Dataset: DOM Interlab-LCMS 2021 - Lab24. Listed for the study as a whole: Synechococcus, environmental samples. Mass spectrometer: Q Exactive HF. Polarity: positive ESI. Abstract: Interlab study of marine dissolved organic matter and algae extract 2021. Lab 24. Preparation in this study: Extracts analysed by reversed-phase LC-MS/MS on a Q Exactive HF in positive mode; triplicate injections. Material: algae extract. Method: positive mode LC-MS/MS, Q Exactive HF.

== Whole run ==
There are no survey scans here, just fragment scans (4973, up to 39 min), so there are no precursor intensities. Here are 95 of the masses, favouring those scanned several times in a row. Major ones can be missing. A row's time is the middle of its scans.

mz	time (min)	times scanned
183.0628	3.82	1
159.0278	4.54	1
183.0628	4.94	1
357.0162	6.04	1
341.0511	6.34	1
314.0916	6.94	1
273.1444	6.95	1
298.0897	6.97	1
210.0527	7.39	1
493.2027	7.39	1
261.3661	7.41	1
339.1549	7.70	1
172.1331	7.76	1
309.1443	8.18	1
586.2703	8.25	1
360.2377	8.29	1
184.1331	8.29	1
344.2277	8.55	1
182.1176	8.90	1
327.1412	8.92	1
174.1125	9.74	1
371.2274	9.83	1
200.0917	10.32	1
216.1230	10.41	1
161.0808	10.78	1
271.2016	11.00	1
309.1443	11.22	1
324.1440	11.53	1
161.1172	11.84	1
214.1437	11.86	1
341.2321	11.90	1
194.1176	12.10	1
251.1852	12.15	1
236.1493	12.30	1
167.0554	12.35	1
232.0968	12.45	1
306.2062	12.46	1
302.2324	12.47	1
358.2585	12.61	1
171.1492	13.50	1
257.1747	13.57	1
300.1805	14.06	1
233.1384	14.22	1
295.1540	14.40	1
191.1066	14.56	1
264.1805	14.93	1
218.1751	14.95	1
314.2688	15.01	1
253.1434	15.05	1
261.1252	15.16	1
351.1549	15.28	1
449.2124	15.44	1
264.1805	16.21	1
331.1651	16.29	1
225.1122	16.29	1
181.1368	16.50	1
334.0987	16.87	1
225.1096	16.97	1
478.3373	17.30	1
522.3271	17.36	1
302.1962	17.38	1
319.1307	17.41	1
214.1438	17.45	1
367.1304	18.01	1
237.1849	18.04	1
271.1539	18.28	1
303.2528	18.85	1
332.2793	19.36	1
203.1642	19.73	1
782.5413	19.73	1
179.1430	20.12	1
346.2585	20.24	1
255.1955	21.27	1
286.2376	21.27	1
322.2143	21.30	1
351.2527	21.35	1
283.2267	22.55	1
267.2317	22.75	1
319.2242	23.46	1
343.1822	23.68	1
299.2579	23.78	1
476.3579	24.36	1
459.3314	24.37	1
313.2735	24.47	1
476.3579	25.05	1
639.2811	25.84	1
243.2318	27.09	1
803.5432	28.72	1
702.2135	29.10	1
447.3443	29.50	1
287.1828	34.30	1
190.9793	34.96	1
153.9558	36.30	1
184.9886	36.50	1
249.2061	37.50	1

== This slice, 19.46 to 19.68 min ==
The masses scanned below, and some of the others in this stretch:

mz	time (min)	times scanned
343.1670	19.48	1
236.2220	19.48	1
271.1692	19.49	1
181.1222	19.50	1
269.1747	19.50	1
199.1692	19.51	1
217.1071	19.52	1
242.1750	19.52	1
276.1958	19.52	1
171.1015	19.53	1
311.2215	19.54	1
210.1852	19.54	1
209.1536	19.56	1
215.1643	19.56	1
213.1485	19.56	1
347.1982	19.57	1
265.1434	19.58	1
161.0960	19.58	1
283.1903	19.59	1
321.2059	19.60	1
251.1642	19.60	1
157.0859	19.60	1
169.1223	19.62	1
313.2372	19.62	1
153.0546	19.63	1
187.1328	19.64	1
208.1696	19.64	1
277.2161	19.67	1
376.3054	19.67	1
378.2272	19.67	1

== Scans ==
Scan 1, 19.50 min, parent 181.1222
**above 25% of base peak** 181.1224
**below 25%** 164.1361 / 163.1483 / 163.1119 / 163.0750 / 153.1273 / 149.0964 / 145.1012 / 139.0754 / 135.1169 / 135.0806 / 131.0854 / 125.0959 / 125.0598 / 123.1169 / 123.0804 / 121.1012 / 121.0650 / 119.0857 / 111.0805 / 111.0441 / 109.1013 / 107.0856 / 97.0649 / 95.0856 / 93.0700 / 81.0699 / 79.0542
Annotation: Formula C11H16O2, ion [M+H]+. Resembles Dihydroactinidiolide (CC1(C)CCCC2(C)OC(=O)C=C12) but not peak for peak; possibly an isomer.
Peak assignments:
- 79.0542 C6H7+
- 81.0699 C6H9+
- 93.0700 C7H9+ loss of C4H8O2
- 95.0856 C7H11+ loss of C4H6O2
- 97.0649 C6H9O+ loss of C5H8O
- 107.0856 C8H11+ loss of C3H6O2
- 109.1013 C8H13+ loss of C3H4O2
- 111.0441 C6H7O2+ loss of C5H10
- 119.0857 C9H11+ loss of C2H6O2
- 121.0650 C8H9O+ loss of C3H8O
- 123.0804 C8H11O+ loss of C3H6O
- 125.0598 C7H9O2+ loss of C4H8
- 135.1169 C10H15+ loss of CH2O2
- 139.0754 C8H11O2+ loss of C3H6
- 145.1012 C11H13+ loss of 2 H2O
- 153.1273 C10H17O+ loss of CO
- 163.1119 C11H15O+ loss of H2O
- 181.1224 precursor

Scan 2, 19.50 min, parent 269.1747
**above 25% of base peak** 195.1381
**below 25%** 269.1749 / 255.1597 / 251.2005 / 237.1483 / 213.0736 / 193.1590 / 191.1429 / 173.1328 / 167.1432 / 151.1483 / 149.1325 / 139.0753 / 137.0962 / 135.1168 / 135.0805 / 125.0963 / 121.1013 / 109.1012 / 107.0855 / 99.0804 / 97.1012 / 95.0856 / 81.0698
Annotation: Ion C15H25O4+, likely [M+H]+ of C15H24O4; structure open.
Peak assignments:
- 81.0698 C6H9+
- 95.0856 C7H11+
- 97.1012 C7H13+
- 99.0804 C6H11O+
- 107.0855 C8H11+
- 109.1012 C8H13+
- 125.0963 C8H13O+
- 135.0805 C9H11O+
- 135.1168 C10H15+
- 137.0962 C9H13O+
- 139.0753 C8H11O2+
- 149.1325 C11H17+
- 151.1483 C11H19+
- 167.1432 C11H19O+
- 173.1328 C13H17+
- 191.1429 C13H19O+ loss of C2H6O3
- 193.1590 C13H21O+ loss of C2H4O3
- 195.1381 C12H19O2+ loss of C3H6O2
- 237.1483 C14H21O3+ loss of CH4O
- 255.1597 C14H23O4+ loss of CH2
- 269.1749 precursor

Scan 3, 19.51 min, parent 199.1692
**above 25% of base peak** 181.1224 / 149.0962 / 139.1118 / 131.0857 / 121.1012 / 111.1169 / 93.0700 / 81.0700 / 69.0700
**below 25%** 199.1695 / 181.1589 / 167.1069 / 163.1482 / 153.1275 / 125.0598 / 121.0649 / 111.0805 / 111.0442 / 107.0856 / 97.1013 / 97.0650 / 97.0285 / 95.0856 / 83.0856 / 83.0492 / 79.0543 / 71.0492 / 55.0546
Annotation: The ion is C12H23O2+.
Peak assignments:
- 55.0546 C4H7+
- 69.0700 C5H9+
- 71.0492 C4H7O+
- 79.0543 C6H7+
- 81.0700 C6H9+
- 83.0492 C5H7O+
- 83.0856 C6H11+
- 93.0700 C7H9+
- 95.0856 C7H11+
- 97.0650 C6H9O+
- 97.1013 C7H13+
- 107.0856 C8H11+
- 111.0805 C7H11O+ loss of C5H12O
- 111.1169 C8H15+ loss of C4H8O2
- 139.1118 C9H15O+ loss of C3H8O
- 153.1275 C10H17O+ loss of C2H6O
- 163.1482 C12H19+ loss of 2 H2O
- 181.1589 C12H21O+ loss of H2O
- 199.1695 precursor
Possible structures for C12H22O2 [M+H]+ (probability):
- 5-Dodecanolide, CCCCCCCC1CCCC(=O)O1 10%
- 7-Hexyloxepan-2-one, CCCCCCC1CCCCC(=O)O1 7%
- 5,5-dibutyloxolan-2-one, CCCCC1(CCCC)CCC(=O)O1 5%
- not listed 78%

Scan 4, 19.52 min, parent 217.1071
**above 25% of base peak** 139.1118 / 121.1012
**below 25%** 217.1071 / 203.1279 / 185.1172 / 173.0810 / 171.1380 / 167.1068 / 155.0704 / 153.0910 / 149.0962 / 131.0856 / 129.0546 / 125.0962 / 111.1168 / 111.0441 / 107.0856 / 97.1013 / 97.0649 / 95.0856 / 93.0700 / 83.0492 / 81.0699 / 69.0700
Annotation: Best ion formula, uncertain: C10H17O5+.
Peak assignments:
- 69.0700 C5H9+
- 81.0699 C6H9+
- 83.0492 C5H7O+
- 93.0700 C7H9+
- 95.0856 C7H11+
- 97.0649 C6H9O+
- 97.1013 C7H13+
- 107.0856 C8H11+
- 111.0441 C6H7O2+
- 111.1168 C8H15+
- 125.0962 C8H13O+ loss of C2H4O4
- 129.0546 C6H9O3+ loss of C4H8O2
- 139.1118 C9H15O+ loss of CH2O4
- 153.0910 C9H13O2+ loss of CH2O2 + H2O
- 155.0704 C8H11O3+ loss of C2H6O2
- 173.0810 C8H13O4+ loss of C2H4O
- 217.1071 precursor

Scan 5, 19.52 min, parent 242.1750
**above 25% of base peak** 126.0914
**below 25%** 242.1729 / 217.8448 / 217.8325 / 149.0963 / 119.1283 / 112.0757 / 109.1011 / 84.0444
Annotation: The ion is C13H24NO3+.
Peak assignments:
- 84.0444 C4H6NO+
- 109.1011 C8H13+
- 112.0757 C6H10NO+
- 126.0914 C7H12NO+
- 149.0963 C10H13O+
- 242.1729 precursor

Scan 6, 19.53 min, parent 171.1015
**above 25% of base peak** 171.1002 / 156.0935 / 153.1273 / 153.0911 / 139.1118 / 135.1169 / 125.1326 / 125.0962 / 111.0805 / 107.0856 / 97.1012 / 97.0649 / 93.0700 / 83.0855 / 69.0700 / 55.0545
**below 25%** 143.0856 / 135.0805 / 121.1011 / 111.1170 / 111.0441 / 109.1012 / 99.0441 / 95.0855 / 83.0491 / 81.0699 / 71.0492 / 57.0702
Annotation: Ion C9H15O3+, likely [M+H]+ of C9H14O3; structure open.
Peak assignments:
- 55.0545 C4H7+
- 57.0702 C4H9+
- 69.0700 C5H9+
- 71.0492 C4H7O+
- 81.0699 C6H9+ loss of C3H6O3
- 83.0491 C5H7O+ loss of C4H8O2
- 83.0855 C6H11+ loss of C3H4O3
- 93.0700 C7H9+ loss of C2H6O3
- 95.0855 C7H11+ loss of C2H4O3
- 97.0649 C6H9O+ loss of C3H6O2
- 97.1012 C7H13+ loss of C2H2O3
- 99.0441 C5H7O2+ loss of C4H8O
- 107.0856 C8H11+ loss of CH2O2 + H2O
- 109.1012 C8H13+ loss of CH2O3
- 111.0441 C6H7O2+ loss of C3H8O
- 111.0805 C7H11O+ loss of C2H4O2
- 125.0962 C8H13O+ loss of CH2O2
- 135.0805 C9H11O+ loss of 2 H2O
- 153.0911 C9H13O2+ loss of H2O
- 171.1002 precursor
Possible structures for C9H14O3 [M+H]+ (probability):
- 4-hydroxybut-2-enyl 2-methylbut-2-enoate, CC=C(C)C(=O)OCC=CCO 9%
- [(Z)-hex-2-enyl] 2-oxopropanoate, CCCC=CCOC(=O)C(C)=O 4%
- not listed 87%

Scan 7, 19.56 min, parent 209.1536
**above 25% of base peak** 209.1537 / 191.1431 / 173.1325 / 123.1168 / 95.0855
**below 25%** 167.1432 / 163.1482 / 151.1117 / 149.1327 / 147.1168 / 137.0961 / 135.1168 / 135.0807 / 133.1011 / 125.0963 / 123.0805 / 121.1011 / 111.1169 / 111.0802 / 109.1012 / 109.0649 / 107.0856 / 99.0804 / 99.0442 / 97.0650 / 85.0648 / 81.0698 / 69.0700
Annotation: The ion is C13H21O2+.
Peak assignments:
- 69.0700 C5H9+
- 81.0698 C6H9+
- 85.0648 C5H9O+
- 95.0855 C7H11+
- 97.0650 C6H9O+
- 99.0442 C5H7O2+
- 99.0804 C6H11O+
- 107.0856 C8H11+
- 109.0649 C7H9O+
- 109.1012 C8H13+
- 111.0802 C7H11O+ loss of C6H10O
- 111.1169 C8H15+ loss of C5H6O2
- 123.0805 C8H11O+ loss of C5H10O
- 123.1168 C9H15+ loss of C4H6O2
- 125.0963 C8H13O+ loss of C5H8O
- 133.1011 C10H13+ loss of C3H8O2
- 135.0807 C9H11O+ loss of C4H10O
- 135.1168 C10H15+ loss of C3H6O2
- 137.0961 C9H13O+ loss of C4H8O
- 147.1168 C11H15+ loss of C2H6O2
- 149.1327 C11H17+ loss of C2H4O2
- 151.1117 C10H15O+ loss of C3H6O
- 163.1482 C12H19+ loss of CH2O2
- 167.1432 C11H19O+ loss of C2H2O
- 173.1325 C13H17+ loss of 2 H2O
- 191.1431 C13H19O+ loss of H2O
- 209.1537 precursor

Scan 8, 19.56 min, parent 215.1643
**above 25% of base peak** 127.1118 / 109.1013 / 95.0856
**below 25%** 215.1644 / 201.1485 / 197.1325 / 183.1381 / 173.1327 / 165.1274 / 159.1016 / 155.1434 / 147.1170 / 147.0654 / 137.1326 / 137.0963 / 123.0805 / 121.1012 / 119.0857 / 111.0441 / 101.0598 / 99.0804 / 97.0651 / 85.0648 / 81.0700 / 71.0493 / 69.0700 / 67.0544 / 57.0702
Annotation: Ion C12H23O3+, likely [M+H]+ of C12H22O3; structure open.
Peak assignments:
- 57.0702 C4H9+
- 67.0544 C5H7+
- 69.0700 C5H9+
- 71.0493 C4H7O+
- 81.0700 C6H9+
- 85.0648 C5H9O+
- 95.0856 C7H11+
- 97.0651 C6H9O+
- 99.0804 C6H11O+
- 101.0598 C5H9O2+
- 109.1013 C8H13+
- 111.0441 C6H7O2+
- 119.0857 C9H11+
- 127.1118 C8H15O+ loss of C4H8O2
- 137.0963 C9H13O+
- 137.1326 C10H17+ loss of C2H6O3
- 147.1170 C11H15+
- 155.1434 C10H19O+ loss of C2H4O2
- 159.1016 C8H15O3+ loss of C4H8
- 165.1274 C11H17O+
- 183.1381 C11H19O2+ loss of CH4O
- 201.1485 C11H21O3+ loss of CH2
- 215.1644 precursor

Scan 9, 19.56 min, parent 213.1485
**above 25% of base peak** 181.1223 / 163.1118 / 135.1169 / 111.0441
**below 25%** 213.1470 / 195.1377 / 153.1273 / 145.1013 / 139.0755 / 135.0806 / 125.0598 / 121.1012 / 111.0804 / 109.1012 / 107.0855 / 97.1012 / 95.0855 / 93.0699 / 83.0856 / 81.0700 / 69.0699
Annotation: Ion C12H21O3+, likely [M+H]+ of C12H20O3; structure open.
Peak assignments:
- 69.0699 C5H9+
- 81.0700 C6H9+
- 83.0856 C6H11+
- 93.0699 C7H9+
- 95.0855 C7H11+
- 97.1012 C7H13+
- 107.0855 C8H11+
- 109.1012 C8H13+
- 111.0441 C6H7O2+
- 111.0804 C7H11O+
- 125.0598 C7H9O2+ loss of C5H12O
- 135.0806 C9H11O+
- 135.1169 C10H15+ loss of C2H6O3
- 139.0755 C8H11O2+ loss of C4H10O
- 145.1013 C11H13+
- 153.1273 C10H17O+ loss of C2H4O2
- 163.1118 C11H15O+
- 181.1223 C11H17O2+ loss of CH4O
- 195.1377 C12H19O2+ loss of H2O
- 213.1470 precursor

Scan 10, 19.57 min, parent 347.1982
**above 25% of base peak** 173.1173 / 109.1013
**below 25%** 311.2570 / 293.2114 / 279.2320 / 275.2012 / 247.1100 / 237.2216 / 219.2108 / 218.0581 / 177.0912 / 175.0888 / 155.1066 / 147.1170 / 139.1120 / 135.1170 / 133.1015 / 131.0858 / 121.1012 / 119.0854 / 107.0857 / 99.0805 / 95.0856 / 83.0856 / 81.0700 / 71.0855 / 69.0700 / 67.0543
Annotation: Best ion formula, uncertain: C19H32KO3+. This ion alone may not settle the call.
Peak assignments:
- 67.0543 C5H7+
- 69.0700 C5H9+
- 71.0855 C5H11+
- 81.0700 C6H9+
- 83.0856 C6H11+
- 95.0856 C7H11+
- 99.0805 C6H11O+
- 107.0857 C8H11+
- 109.1013 C8H13+
- 119.0854 C9H11+
- 131.0858 C10H11+
- 133.1015 C10H13+
- 135.1170 C10H15+
- 139.1120 C9H15O+
- 147.1170 C11H15+
- 155.1066 C9H15O2+
- 173.1173 C9H17O3+
- 175.0888 C10H16K+
- 177.0912 C11H13O2+
- 219.2108 C16H27+
- 237.2216 C16H29O+
- 247.1100 C13H20KO2+
- 275.2012 C18H27O2+
- 279.2320 C18H31O2+ loss of CHKO
- 293.2114 C18H29O3+ loss of CH3K

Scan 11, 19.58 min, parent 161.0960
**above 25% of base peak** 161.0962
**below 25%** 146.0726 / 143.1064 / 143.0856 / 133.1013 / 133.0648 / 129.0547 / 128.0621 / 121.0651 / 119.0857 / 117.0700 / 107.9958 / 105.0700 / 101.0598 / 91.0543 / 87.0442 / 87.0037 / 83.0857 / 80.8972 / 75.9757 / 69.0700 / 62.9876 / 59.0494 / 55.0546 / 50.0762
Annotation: The ion is C11H13O+.
Peak assignments:
- 55.0546 C4H7+
- 59.0494 C3H7O+
- 69.0700 C5H9+ loss of C6H4O
- 91.0543 C7H7+ loss of C4H6O
- 105.0700 C8H9+ loss of C3H4O
- 117.0700 C9H9+ loss of C2H4O
- 119.0857 C9H11+ loss of C2H2O
- 121.0651 C8H9O+ loss of C3H4
- 133.0648 C9H9O+ loss of C2H4
- 133.1013 C10H13+ loss of CO
- 143.0856 C11H11+ loss of H2O
- 146.0726 C10H10O+•
- 161.0962 precursor

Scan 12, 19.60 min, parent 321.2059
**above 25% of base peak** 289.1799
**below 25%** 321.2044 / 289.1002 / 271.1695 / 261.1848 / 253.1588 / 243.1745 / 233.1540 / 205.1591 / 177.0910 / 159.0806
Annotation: Ion C19H29O4+, likely [M+H]+ of C19H28O4; structure open.
Peak assignments:
- 159.0806 C11H11O+
- 177.0910 C11H13O2+
- 205.1591 C14H21O+
- 233.1540 C15H21O2+ loss of C4H8O2
- 243.1745 C17H23O+ loss of C2H6O3
- 253.1588 C18H21O+
- 261.1848 C17H25O2+ loss of C2H4O2
- 271.1695 C18H23O2+
- 289.1799 C18H25O3+ loss of CH4O
- 321.2044 precursor

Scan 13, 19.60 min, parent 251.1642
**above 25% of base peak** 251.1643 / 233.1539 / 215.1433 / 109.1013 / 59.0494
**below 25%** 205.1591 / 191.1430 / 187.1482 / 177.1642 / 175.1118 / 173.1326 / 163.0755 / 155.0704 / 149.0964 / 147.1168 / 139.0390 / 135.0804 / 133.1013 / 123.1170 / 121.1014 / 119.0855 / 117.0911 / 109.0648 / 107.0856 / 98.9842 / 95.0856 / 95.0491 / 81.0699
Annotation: Ion C15H23O3+, likely [M+H]+ of C15H22O3; structure open.
Peak assignments:
- 59.0494 C3H7O+
- 81.0699 C6H9+
- 95.0491 C6H7O+
- 95.0856 C7H11+
- 107.0856 C8H11+
- 109.0648 C7H9O+
- 109.1013 C8H13+
- 117.0911 C6H13O2+
- 119.0855 C9H11+
- 123.1170 C9H15+
- 133.1013 C10H13+
- 135.0804 C9H11O+
- 139.0390 C7H7O3+
- 147.1168 C11H15+
- 149.0964 C10H13O+
- 155.0704 C8H11O3+ loss of C7H12
- 163.0755 C10H11O2+ loss of C5H12O
- 173.1326 C13H17+ loss of C2H6O3
- 175.1118 C12H15O+ loss of C3H8O2
- 177.1642 C13H21+ loss of C2H2O3
- 187.1482 C14H19+ loss of CH2O2 + H2O
- 191.1430 C13H19O+ loss of C2H4O2
- 205.1591 C14H21O+ loss of CH2O2
- 215.1433 C15H19O+ loss of 2 H2O
- 233.1539 C15H21O2+ loss of H2O
- 251.1643 precursor

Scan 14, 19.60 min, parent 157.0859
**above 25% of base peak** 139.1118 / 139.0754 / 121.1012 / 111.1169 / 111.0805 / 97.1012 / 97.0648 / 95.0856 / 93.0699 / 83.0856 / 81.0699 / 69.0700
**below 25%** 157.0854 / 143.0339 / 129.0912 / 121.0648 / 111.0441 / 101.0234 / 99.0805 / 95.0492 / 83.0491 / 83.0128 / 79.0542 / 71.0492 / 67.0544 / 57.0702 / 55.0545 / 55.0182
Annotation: Ion C8H13O3+, likely [M+H]+ of C8H12O3; structure open.
Peak assignments:
- 55.0182 C3H3O+
- 55.0545 C4H7+
- 57.0702 C4H9+
- 67.0544 C5H7+ loss of C3H6O3
- 69.0700 C5H9+ loss of C3H4O3
- 71.0492 C4H7O+ loss of C4H6O2
- 79.0542 C6H7+ loss of C2H6O3
- 81.0699 C6H9+ loss of C2H4O3
- 83.0128 C4H3O2+ loss of C4H10O
- 83.0491 C5H7O+ loss of C3H6O2
- 83.0856 C6H11+ loss of C2H2O3
- 93.0699 C7H9+ loss of CH2O2 + H2O
- 95.0492 C6H7O+ loss of C2H6O2
- 95.0856 C7H11+ loss of CH2O3
- 97.0648 C6H9O+ loss of C2H4O2
- 99.0805 C6H11O+ loss of C2H2O2
- 101.0234 C4H5O3+ loss of C4H8
- 111.0441 C6H7O2+ loss of C2H6O
- 111.0805 C7H11O+ loss of CH2O2
- 121.0648 C8H9O+ loss of 2 H2O
- 129.0912 C7H13O2+ loss of CO
- 139.0754 C8H11O2+ loss of H2O
- 157.0854 precursor

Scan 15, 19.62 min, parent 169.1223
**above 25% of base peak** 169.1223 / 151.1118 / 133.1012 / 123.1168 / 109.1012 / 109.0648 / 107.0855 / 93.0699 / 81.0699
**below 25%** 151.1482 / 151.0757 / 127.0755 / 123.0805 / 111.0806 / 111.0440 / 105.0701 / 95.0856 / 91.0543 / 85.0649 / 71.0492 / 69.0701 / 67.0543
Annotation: The ion is C10H17O2+.
Peak assignments:
- 67.0543 C5H7+
- 69.0701 C5H9+
- 71.0492 C4H7O+ loss of C6H10O
- 81.0699 C6H9+ loss of C4H8O2
- 85.0649 C5H9O+ loss of C5H8O
- 91.0543 C7H7+
- 93.0699 C7H9+ loss of C3H8O2
- 95.0856 C7H11+ loss of C3H6O2
- 105.0701 C8H9+
- 107.0855 C8H11+ loss of C2H6O2
- 109.0648 C7H9O+ loss of C3H8O
- 109.1012 C8H13+ loss of C2H4O2
- 111.0440 C6H7O2+ loss of C4H10
- 111.0806 C7H11O+ loss of C3H6O
- 123.0805 C8H11O+ loss of C2H6O
- 123.1168 C9H15+ loss of CH2O2
- 127.0755 C7H11O2+ loss of C3H6
- 133.1012 C10H13+ loss of 2 H2O
- 151.1118 C10H15O+ loss of H2O
- 169.1223 precursor

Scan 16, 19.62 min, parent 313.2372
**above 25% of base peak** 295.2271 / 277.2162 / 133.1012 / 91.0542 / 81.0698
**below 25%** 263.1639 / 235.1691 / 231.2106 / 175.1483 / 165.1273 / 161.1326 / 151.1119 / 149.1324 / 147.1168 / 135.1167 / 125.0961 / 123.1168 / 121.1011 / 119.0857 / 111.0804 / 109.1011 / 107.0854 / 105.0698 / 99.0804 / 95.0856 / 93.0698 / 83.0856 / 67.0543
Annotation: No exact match. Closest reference: FA 18:2;O3 ([M+H-H2O]+ 311.2217), shifted by +2.0157 (+H2). (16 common, 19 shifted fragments) That gives C18H33O4+. Probably two more hydrogens (a reduced form); the site is not known. The formula is firmer than the structure.
Peak assignments:
- 67.0543 C5H7+
- 81.0698 C6H9+
- 83.0856 C6H11+
- 91.0542 C7H7+
- 93.0698 C7H9+
- 95.0856 C7H11+
- 99.0804 C6H11O+
- 105.0698 C8H9+
- 107.0854 C8H11+
- 109.1011 C8H13+
- 111.0804 C7H11O+
- 119.0857 C9H11+
- 123.1168 C9H15+
- 125.0961 C8H13O+
- 133.1012 C10H13+
- 135.1167 C10H15+
- 147.1168 C11H15+
- 149.1324 C11H17+
- 151.1119 C10H15O+
- 161.1326 C12H17+
- 165.1273 C11H17O+
- 231.2106 C17H27+
- 235.1691 C15H23O2+
- 277.2162 C18H29O2+ loss of 2 H2O
- 295.2271 C18H31O3+ loss of H2O

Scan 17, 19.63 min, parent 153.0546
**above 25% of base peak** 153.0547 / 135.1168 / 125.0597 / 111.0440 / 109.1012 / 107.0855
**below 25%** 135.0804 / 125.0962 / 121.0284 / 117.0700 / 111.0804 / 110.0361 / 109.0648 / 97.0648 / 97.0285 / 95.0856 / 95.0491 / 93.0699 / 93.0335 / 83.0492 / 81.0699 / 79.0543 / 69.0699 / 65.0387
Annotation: Ion C8H9O3+, likely [M+H]+ of C8H8O3; structure open.
Peak assignments:
- 65.0387 C5H5+ loss of C3H4O3
- 69.0699 C5H9+ loss of C3O3
- 79.0543 C6H7+ loss of C2H2O3
- 81.0699 C6H9+ loss of C2O3
- 83.0492 C5H7O+ loss of C3H2O2
- 93.0335 C6H5O+ loss of C2H4O2
- 95.0491 C6H7O+ loss of C2H2O2
- 97.0285 C5H5O2+ loss of C3H4O
- 97.0648 C6H9O+ loss of C2O2
- 109.0648 C7H9O+ loss of CO2
- 111.0440 C6H7O2+ loss of C2H2O
- 121.0284 C7H5O2+ loss of CH4O
- 125.0597 C7H9O2+ loss of CO
- 153.0547 precursor

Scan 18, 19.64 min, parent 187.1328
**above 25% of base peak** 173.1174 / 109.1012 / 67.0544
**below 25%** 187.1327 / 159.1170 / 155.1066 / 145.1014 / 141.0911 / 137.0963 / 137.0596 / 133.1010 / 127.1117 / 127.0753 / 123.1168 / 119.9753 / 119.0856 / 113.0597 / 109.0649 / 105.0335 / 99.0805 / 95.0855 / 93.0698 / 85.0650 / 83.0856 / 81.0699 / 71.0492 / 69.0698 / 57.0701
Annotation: The ion is C10H19O3+.
Peak assignments:
- 57.0701 C4H9+
- 67.0544 C5H7+
- 69.0698 C5H9+
- 71.0492 C4H7O+
- 81.0699 C6H9+
- 83.0856 C6H11+
- 85.0650 C5H9O+
- 93.0698 C7H9+
- 95.0855 C7H11+ loss of C3H8O3
- 99.0805 C6H11O+ loss of C4H8O2
- 109.0649 C7H9O+
- 109.1012 C8H13+ loss of C2H6O3
- 113.0597 C6H9O2+ loss of C4H10O
- 119.0856 C9H11+
- 123.1168 C9H15+ loss of CH2O2 + H2O
- 127.0753 C7H11O2+ loss of C3H8O
- 127.1117 C8H15O+ loss of C2H4O2
- 133.1010 C10H13+ loss of 3 H2O
- 137.0963 C9H13O+
- 141.0911 C8H13O2+ loss of C2H6O
- 155.1066 C9H15O2+ loss of CH4O
- 173.1174 C9H17O3+ loss of CH2
- 187.1327 precursor

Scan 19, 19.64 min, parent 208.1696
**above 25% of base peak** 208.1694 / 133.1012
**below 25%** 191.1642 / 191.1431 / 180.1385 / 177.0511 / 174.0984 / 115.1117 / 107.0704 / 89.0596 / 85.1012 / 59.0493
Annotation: The ion is C13H22NO+.
Peak assignments:
- 59.0493 C3H7O+
- 85.1012 C6H13+
- 115.1117 C7H15O+ loss of C6H7N
- 133.1012 C10H13+ loss of C3H9NO
- 180.1385 C11H18NO+ loss of C2H4
- 191.1431 C13H19O+ loss of NH3
- 208.1694 precursor

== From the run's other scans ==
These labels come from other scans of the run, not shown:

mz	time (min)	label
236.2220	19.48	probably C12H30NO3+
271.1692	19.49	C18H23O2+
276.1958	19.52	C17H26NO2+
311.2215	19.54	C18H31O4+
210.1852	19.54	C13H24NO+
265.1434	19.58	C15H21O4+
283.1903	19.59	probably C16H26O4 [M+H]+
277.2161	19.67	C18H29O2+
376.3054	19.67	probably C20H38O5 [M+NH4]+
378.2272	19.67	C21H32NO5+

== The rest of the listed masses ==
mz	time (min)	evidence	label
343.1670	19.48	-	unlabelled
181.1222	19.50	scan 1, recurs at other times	tentatively Dihydroactinidiolide or an isomer, C11H16O2 [M+H]+ (perhaps background, or a peak's tail)
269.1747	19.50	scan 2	probably C15H24O4 [M+H]+
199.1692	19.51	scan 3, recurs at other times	C12H23O2+ (perhaps background, or a peak's tail)
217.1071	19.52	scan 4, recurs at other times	tentatively C10H17O5+ (perhaps background, or a peak's tail)
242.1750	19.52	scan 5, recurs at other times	C13H24NO3+ (perhaps background, or a peak's tail)
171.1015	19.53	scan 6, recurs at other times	probably C9H14O3 [M+H]+ (perhaps background, or a peak's tail)
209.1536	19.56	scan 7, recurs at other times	C13H21O2+ (perhaps background, or a peak's tail)
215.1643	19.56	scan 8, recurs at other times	probably C12H22O3 [M+H]+ (perhaps background, or a peak's tail)
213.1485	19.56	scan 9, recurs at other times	probably C12H20O3 [M+H]+ (perhaps background, or a peak's tail)
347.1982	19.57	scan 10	tentatively C19H32KO3+
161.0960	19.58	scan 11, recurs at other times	C11H13O+ (perhaps background, or a peak's tail)
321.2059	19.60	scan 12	probably C19H28O4 [M+H]+
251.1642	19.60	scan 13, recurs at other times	probably C15H22O3 [M+H]+ (perhaps background, or a peak's tail)
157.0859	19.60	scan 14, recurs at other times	probably C8H12O3 [M+H]+ (perhaps background, or a peak's tail)
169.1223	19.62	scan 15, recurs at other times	C10H17O2+ (perhaps background, or a peak's tail)
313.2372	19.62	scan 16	C18H33O4+
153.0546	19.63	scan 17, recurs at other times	probably C8H8O3 [M+H]+ (perhaps background, or a peak's tail)
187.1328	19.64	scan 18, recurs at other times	C10H19O3+ (perhaps background, or a peak's tail)
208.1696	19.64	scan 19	C13H22NO+